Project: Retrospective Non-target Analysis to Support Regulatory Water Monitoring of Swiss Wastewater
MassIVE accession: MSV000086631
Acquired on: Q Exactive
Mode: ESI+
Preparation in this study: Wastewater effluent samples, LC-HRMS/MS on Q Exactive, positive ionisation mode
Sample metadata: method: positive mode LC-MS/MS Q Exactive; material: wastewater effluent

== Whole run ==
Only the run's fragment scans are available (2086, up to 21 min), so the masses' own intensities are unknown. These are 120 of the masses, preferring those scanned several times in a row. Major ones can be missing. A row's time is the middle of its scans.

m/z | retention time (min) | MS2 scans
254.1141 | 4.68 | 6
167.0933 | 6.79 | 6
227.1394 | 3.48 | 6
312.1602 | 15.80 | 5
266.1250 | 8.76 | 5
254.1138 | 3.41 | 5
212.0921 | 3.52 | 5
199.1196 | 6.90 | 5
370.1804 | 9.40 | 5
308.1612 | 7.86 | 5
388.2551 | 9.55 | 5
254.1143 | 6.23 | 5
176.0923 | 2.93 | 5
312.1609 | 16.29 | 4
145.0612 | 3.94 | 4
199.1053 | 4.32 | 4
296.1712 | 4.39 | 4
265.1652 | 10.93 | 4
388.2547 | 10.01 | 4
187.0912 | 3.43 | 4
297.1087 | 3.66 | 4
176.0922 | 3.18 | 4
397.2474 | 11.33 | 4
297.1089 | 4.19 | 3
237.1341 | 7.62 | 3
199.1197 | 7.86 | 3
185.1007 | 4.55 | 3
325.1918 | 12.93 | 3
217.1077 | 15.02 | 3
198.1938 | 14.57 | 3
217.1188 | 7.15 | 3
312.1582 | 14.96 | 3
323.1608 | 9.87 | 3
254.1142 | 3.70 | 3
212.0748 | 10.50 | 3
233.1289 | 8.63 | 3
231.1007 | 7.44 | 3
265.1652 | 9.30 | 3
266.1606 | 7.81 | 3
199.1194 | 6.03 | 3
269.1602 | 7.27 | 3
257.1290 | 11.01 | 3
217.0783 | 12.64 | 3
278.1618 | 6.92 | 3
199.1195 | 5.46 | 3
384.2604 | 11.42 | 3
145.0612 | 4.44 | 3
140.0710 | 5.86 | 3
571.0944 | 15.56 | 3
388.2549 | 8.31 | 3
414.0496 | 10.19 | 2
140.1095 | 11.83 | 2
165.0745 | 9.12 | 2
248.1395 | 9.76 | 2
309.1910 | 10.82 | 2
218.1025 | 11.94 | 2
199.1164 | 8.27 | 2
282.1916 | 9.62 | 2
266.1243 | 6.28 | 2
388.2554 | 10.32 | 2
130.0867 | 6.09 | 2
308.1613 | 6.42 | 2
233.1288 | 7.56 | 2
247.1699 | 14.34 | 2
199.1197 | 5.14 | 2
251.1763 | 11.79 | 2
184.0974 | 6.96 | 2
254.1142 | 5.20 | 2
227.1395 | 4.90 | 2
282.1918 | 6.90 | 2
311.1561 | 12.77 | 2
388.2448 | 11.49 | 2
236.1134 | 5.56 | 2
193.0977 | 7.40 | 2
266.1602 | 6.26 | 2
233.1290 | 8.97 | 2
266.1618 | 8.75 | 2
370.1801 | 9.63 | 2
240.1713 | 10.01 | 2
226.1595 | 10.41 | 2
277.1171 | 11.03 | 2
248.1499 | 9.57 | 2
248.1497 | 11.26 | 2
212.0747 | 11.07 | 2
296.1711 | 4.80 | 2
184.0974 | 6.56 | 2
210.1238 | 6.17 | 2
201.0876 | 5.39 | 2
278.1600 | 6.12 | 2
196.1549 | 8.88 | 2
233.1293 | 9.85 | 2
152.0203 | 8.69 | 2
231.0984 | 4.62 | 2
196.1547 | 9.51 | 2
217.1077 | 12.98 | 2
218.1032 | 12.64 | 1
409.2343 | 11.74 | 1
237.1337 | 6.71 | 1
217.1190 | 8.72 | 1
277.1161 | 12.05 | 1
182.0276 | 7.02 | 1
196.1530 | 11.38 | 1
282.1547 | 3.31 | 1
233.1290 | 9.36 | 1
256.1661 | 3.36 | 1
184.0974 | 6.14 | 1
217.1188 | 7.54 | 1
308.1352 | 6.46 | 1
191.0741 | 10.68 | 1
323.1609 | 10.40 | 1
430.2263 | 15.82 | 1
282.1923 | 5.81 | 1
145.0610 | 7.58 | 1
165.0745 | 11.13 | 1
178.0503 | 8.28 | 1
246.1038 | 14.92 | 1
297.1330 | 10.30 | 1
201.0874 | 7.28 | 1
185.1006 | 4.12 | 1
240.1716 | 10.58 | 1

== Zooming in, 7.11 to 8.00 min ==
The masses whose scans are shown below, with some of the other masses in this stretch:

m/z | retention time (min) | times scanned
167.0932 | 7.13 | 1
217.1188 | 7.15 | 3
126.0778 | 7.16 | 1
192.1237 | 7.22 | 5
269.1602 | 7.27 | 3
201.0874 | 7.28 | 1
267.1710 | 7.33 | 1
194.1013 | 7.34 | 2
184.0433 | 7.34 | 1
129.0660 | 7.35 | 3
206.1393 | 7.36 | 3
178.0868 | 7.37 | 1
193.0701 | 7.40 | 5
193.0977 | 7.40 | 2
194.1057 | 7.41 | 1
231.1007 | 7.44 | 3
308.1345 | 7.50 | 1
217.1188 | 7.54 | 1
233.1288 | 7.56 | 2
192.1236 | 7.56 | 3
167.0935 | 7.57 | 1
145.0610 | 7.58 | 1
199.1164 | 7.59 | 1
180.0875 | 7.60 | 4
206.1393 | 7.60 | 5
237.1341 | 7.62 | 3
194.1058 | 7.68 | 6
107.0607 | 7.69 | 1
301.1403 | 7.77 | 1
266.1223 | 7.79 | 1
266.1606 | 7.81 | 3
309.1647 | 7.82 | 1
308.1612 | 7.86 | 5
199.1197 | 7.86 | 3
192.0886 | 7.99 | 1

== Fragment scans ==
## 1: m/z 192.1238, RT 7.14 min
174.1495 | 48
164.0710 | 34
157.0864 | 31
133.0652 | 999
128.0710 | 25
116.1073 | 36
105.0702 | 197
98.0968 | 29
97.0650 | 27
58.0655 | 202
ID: Tentative composition C8H18NO4+. This spectrum alone may not be enough to confirm it.

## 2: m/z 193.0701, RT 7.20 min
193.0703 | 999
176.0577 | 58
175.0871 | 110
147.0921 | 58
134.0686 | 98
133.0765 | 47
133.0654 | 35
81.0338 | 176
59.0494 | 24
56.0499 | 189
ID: Small ions: 81.0338 C5H5O+, 59.0494 C3H7O+, 56.0499 C3H6N+.

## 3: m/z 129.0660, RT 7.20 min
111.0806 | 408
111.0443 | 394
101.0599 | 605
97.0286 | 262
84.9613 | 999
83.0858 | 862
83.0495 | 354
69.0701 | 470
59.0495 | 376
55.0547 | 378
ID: The ion is C5H9N2O2+.

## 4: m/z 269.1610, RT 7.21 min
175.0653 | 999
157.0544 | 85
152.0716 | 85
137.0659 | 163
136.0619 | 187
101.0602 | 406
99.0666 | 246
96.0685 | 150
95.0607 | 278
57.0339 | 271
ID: Tentative composition C11H25O7+. This scan alone may not settle the call. Some main peaks are unassigned, so the spectrum may be mixed.

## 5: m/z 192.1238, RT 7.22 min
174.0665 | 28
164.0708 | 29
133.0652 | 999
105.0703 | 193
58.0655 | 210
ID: Tentative composition C8H18NO4+. This spectrum alone may not be enough to confirm it.

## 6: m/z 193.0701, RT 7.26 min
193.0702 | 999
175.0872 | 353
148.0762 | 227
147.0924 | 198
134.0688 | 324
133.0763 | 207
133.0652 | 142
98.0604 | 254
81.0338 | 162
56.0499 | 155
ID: Small ions: 98.0604 C5H8NO+, 81.0338 C5H5O+, 56.0499 C3H6N+.

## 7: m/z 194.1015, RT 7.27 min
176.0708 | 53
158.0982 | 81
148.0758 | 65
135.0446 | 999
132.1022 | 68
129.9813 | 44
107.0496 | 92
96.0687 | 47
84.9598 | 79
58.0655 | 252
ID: Small ions: 132.1022 C6H14NO2+, 58.0655 C3H8N+.

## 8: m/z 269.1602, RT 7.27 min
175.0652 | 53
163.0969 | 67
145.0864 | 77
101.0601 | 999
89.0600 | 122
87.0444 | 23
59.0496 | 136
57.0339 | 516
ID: C11H25O7+; most likely C11H24O7 as [M+H]+. No structure assigned.
Possible structures for C11H24O7 [M+H]+ (probability): 1,3-bis[2-(2-hydroxyethoxy)ethoxy]propan-2-ol, OCCOCCOCC(O)COCCOCCO: 21% | 2-[2-[2,3-bis(2-hydroxyethoxy)propoxy]ethoxy]ethanol, OCCOCCOCC(COCCO)OCCO: 9% | 2-[2-[1,3-bis(2-hydroxyethoxy)propan-2-yloxy]ethoxy]ethanol, OCCOCCOC(COCCO)COCCO: 7% | OCCOCCOCC(CO)OCCOCCO (in silico): 3% | something else: 60%

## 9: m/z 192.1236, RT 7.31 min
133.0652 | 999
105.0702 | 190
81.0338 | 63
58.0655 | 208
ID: Tentative composition C8H18NO4+. This spectrum alone may not be enough to confirm it.

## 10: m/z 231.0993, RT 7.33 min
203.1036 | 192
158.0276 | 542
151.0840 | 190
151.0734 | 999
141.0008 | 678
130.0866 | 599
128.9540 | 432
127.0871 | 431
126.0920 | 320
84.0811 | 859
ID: Losses from the precursor: CO to 203.1036. Small ions: 130.0866 C6H12NO2+, 127.0871 C6H11N2O+, 126.0920 C7H12NO+, 84.0811 C5H10N+.

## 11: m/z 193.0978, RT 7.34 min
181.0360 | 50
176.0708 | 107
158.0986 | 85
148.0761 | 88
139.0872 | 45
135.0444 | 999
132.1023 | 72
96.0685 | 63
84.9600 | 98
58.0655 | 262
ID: Assigned product ions: 135.0444 C8H7O2+, 58.0655 C3H8N+. The ion is C10H13N2O2+.

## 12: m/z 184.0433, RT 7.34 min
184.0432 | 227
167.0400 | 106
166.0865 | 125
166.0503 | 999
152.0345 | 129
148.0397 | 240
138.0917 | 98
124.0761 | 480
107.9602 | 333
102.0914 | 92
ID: Small ions: 124.0761 C7H10NO+.

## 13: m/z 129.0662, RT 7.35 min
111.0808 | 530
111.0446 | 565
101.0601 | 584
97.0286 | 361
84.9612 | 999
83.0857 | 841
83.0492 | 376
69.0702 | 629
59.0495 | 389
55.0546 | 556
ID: The ion is C5H9N2O2+.

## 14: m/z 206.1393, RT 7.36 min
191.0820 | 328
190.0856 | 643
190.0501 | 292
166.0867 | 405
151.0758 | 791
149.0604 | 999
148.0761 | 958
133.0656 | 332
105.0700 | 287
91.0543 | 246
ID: Tentative composition C9H20NO4+. This spectrum alone may not be enough to confirm it. Some main peaks are unassigned, so the spectrum may be mixed.

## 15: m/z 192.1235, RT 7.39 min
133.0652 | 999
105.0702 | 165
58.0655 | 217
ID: Tentative composition C8H18NO4+. This spectrum alone may not be enough to confirm it.

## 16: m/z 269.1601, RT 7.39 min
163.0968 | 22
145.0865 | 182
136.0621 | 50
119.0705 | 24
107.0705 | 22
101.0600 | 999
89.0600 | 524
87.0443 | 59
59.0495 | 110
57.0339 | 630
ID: C11H25O7+; most likely C11H24O7 as [M+H]+. No structure assigned.
Possible structures for C11H24O7 [M+H]+ (probability): 1,3-bis[2-(2-hydroxyethoxy)ethoxy]propan-2-ol, OCCOCCOCC(O)COCCOCCO: 21% | 2-[2-[2,3-bis(2-hydroxyethoxy)propoxy]ethoxy]ethanol, OCCOCCOCC(COCCO)OCCO: 9% | 2-[2-[1,3-bis(2-hydroxyethoxy)propan-2-yloxy]ethoxy]ethanol, OCCOCCOC(COCCO)COCCO: 7% | OCCOCCOCC(CO)OCCOCCO (in silico): 3% | something else: 60%

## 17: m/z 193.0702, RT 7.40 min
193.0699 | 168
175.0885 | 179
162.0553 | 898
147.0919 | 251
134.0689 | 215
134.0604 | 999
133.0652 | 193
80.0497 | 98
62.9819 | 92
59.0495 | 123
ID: Small ions: 59.0495 C3H7O+.

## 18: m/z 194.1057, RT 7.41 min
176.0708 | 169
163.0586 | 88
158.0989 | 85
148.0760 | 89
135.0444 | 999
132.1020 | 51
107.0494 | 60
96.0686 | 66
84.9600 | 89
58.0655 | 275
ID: Small ions: 58.0655 C3H8N+.

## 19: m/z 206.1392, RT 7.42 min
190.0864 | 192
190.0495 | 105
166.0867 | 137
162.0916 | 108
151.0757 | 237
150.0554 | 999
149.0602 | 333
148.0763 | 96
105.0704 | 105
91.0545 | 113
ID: No confident match or formula.

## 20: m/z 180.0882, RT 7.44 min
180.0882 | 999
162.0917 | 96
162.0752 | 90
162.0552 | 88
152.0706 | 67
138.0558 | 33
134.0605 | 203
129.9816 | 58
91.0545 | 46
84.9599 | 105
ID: Tentative composition C7H10N5O+. This spectrum alone may not be enough to confirm it.

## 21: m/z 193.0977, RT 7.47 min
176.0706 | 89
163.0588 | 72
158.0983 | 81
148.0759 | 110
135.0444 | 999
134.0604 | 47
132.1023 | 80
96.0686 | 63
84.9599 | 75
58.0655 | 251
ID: Assigned product ions: 148.0759 C9H10NO+, 135.0444 C8H7O2+, 58.0655 C3H8N+. The ion is C10H13N2O2+.

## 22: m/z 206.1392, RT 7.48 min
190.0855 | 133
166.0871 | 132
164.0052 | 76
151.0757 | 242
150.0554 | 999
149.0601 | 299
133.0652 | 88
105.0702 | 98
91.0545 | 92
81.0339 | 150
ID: No annotation.

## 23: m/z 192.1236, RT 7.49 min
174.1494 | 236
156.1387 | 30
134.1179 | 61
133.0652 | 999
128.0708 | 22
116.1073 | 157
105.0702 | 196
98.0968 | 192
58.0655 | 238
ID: Tentative composition C8H18NO4+. This spectrum alone may not be enough to confirm it.

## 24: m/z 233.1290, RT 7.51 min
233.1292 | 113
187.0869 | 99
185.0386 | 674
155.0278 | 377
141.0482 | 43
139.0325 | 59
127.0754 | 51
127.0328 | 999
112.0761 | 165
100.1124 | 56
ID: Small ions: 127.0754 C7H11O2+, 112.0761 C6H10NO+, 100.1124 C6H14N+.

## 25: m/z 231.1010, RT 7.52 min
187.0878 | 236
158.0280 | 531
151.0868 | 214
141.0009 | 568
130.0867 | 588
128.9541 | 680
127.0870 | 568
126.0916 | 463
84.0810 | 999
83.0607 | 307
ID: Small ions: 151.0868 C8H11N2O+, 127.0870 C6H11N2O+, 126.0916 C7H12NO+, 84.0810 C5H10N+, 83.0607 C4H7N2+.

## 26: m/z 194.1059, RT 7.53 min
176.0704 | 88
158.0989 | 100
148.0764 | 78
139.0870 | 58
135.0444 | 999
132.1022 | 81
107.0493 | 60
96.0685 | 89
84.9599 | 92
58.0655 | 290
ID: Small ions: 139.0870 C7H11N2O+, 58.0655 C3H8N+.

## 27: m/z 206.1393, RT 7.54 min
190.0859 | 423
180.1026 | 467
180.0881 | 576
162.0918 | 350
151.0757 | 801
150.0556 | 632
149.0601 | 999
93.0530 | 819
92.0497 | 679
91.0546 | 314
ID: Tentative composition C9H20NO4+. Another ion of the same compound would help confirm this. Some main peaks are unassigned, so the spectrum may be mixed.

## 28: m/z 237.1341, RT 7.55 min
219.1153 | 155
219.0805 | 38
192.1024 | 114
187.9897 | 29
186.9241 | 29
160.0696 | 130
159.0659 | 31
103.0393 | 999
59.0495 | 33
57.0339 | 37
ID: C10H21O6+; most likely C10H20O6 as [M+H]+. No structure assigned.

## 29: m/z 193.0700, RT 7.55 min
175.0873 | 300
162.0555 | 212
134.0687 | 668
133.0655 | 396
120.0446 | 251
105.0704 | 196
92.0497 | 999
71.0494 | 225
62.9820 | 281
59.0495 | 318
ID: Small ions: 105.0704 C8H9+, 71.0494 C4H7O+, 59.0495 C3H7O+.

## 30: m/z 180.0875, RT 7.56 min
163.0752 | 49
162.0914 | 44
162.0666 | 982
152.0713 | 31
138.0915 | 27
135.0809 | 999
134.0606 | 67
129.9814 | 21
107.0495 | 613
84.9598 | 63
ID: No confident match or formula.

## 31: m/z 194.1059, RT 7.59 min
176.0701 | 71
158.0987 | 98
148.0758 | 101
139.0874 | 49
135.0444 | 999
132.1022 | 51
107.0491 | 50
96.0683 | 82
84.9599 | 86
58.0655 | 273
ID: Small ions: 148.0758 C9H10NO+, 58.0655 C3H8N+.

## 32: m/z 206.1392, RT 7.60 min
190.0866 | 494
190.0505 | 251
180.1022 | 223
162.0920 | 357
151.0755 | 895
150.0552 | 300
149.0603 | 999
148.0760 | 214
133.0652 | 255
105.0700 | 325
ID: Tentative composition C9H20NO4+. Another ion of the same compound would help confirm this. Some main peaks are unassigned, so the spectrum may be mixed.

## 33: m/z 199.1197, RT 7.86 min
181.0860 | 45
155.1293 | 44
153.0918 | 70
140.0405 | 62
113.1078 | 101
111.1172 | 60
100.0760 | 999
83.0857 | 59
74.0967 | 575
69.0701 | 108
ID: Assigned ions: 113.1078 C6H13N2+, 100.0760 C5H10NO+, 74.0967 C4H12N+, 69.0701 C5H9+. C8H15N4O2+; most likely C8H14N4O2 as [M+H]+. No structure assigned.

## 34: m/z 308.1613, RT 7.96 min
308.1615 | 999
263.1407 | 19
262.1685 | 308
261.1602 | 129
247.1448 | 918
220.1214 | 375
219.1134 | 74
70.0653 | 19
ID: Best formula C15H21N3O4 as [M+H]+; not identified further.

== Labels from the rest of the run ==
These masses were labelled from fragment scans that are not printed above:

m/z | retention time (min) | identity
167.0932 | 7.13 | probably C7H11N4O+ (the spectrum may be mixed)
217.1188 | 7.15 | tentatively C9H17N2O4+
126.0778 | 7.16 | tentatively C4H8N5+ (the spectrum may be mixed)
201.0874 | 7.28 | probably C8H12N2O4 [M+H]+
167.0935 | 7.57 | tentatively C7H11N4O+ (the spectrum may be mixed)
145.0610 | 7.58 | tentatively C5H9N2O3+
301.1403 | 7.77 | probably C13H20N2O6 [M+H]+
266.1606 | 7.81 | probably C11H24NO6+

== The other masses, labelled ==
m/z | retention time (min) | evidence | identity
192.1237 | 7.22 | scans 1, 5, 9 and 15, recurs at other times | tentatively C8H18NO4+ (perhaps background, or a peak's tail)
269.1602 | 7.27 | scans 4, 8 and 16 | probably C11H24O7 [M+H]+
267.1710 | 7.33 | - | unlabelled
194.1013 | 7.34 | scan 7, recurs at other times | unlabelled (perhaps background, or a peak's tail)
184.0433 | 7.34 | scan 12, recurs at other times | unlabelled (perhaps background, or a peak's tail)
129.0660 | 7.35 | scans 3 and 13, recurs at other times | probably C5H9N2O2+ (perhaps background, or a peak's tail)
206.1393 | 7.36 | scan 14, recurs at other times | tentatively C9H20NO4+ (the spectrum may be mixed) (perhaps background, or a peak's tail)
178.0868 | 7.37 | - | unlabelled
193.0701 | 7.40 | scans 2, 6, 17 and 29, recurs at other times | unlabelled (perhaps background, or a peak's tail)
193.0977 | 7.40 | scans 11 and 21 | C10H13N2O2+
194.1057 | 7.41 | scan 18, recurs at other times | unlabelled (perhaps background, or a peak's tail)
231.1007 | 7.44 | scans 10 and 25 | unlabelled
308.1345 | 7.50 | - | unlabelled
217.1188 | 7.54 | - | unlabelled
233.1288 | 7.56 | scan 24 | unlabelled
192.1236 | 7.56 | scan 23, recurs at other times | tentatively C8H18NO4+ (perhaps background, or a peak's tail)
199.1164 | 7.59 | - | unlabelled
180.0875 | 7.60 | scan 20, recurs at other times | tentatively C7H10N5O+ (perhaps background, or a peak's tail)
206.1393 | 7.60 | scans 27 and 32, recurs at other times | tentatively C9H20NO4+ (the spectrum may be mixed) (perhaps background, or a peak's tail)
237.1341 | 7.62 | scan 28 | probably C10H20O6 [M+H]+
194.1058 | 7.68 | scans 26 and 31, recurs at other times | unlabelled (perhaps background, or a peak's tail)
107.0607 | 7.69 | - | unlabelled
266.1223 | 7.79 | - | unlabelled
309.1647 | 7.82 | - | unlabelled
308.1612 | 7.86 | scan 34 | probably C15H21N3O4 [M+H]+
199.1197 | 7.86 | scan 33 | probably C8H14N4O2 [M+H]+
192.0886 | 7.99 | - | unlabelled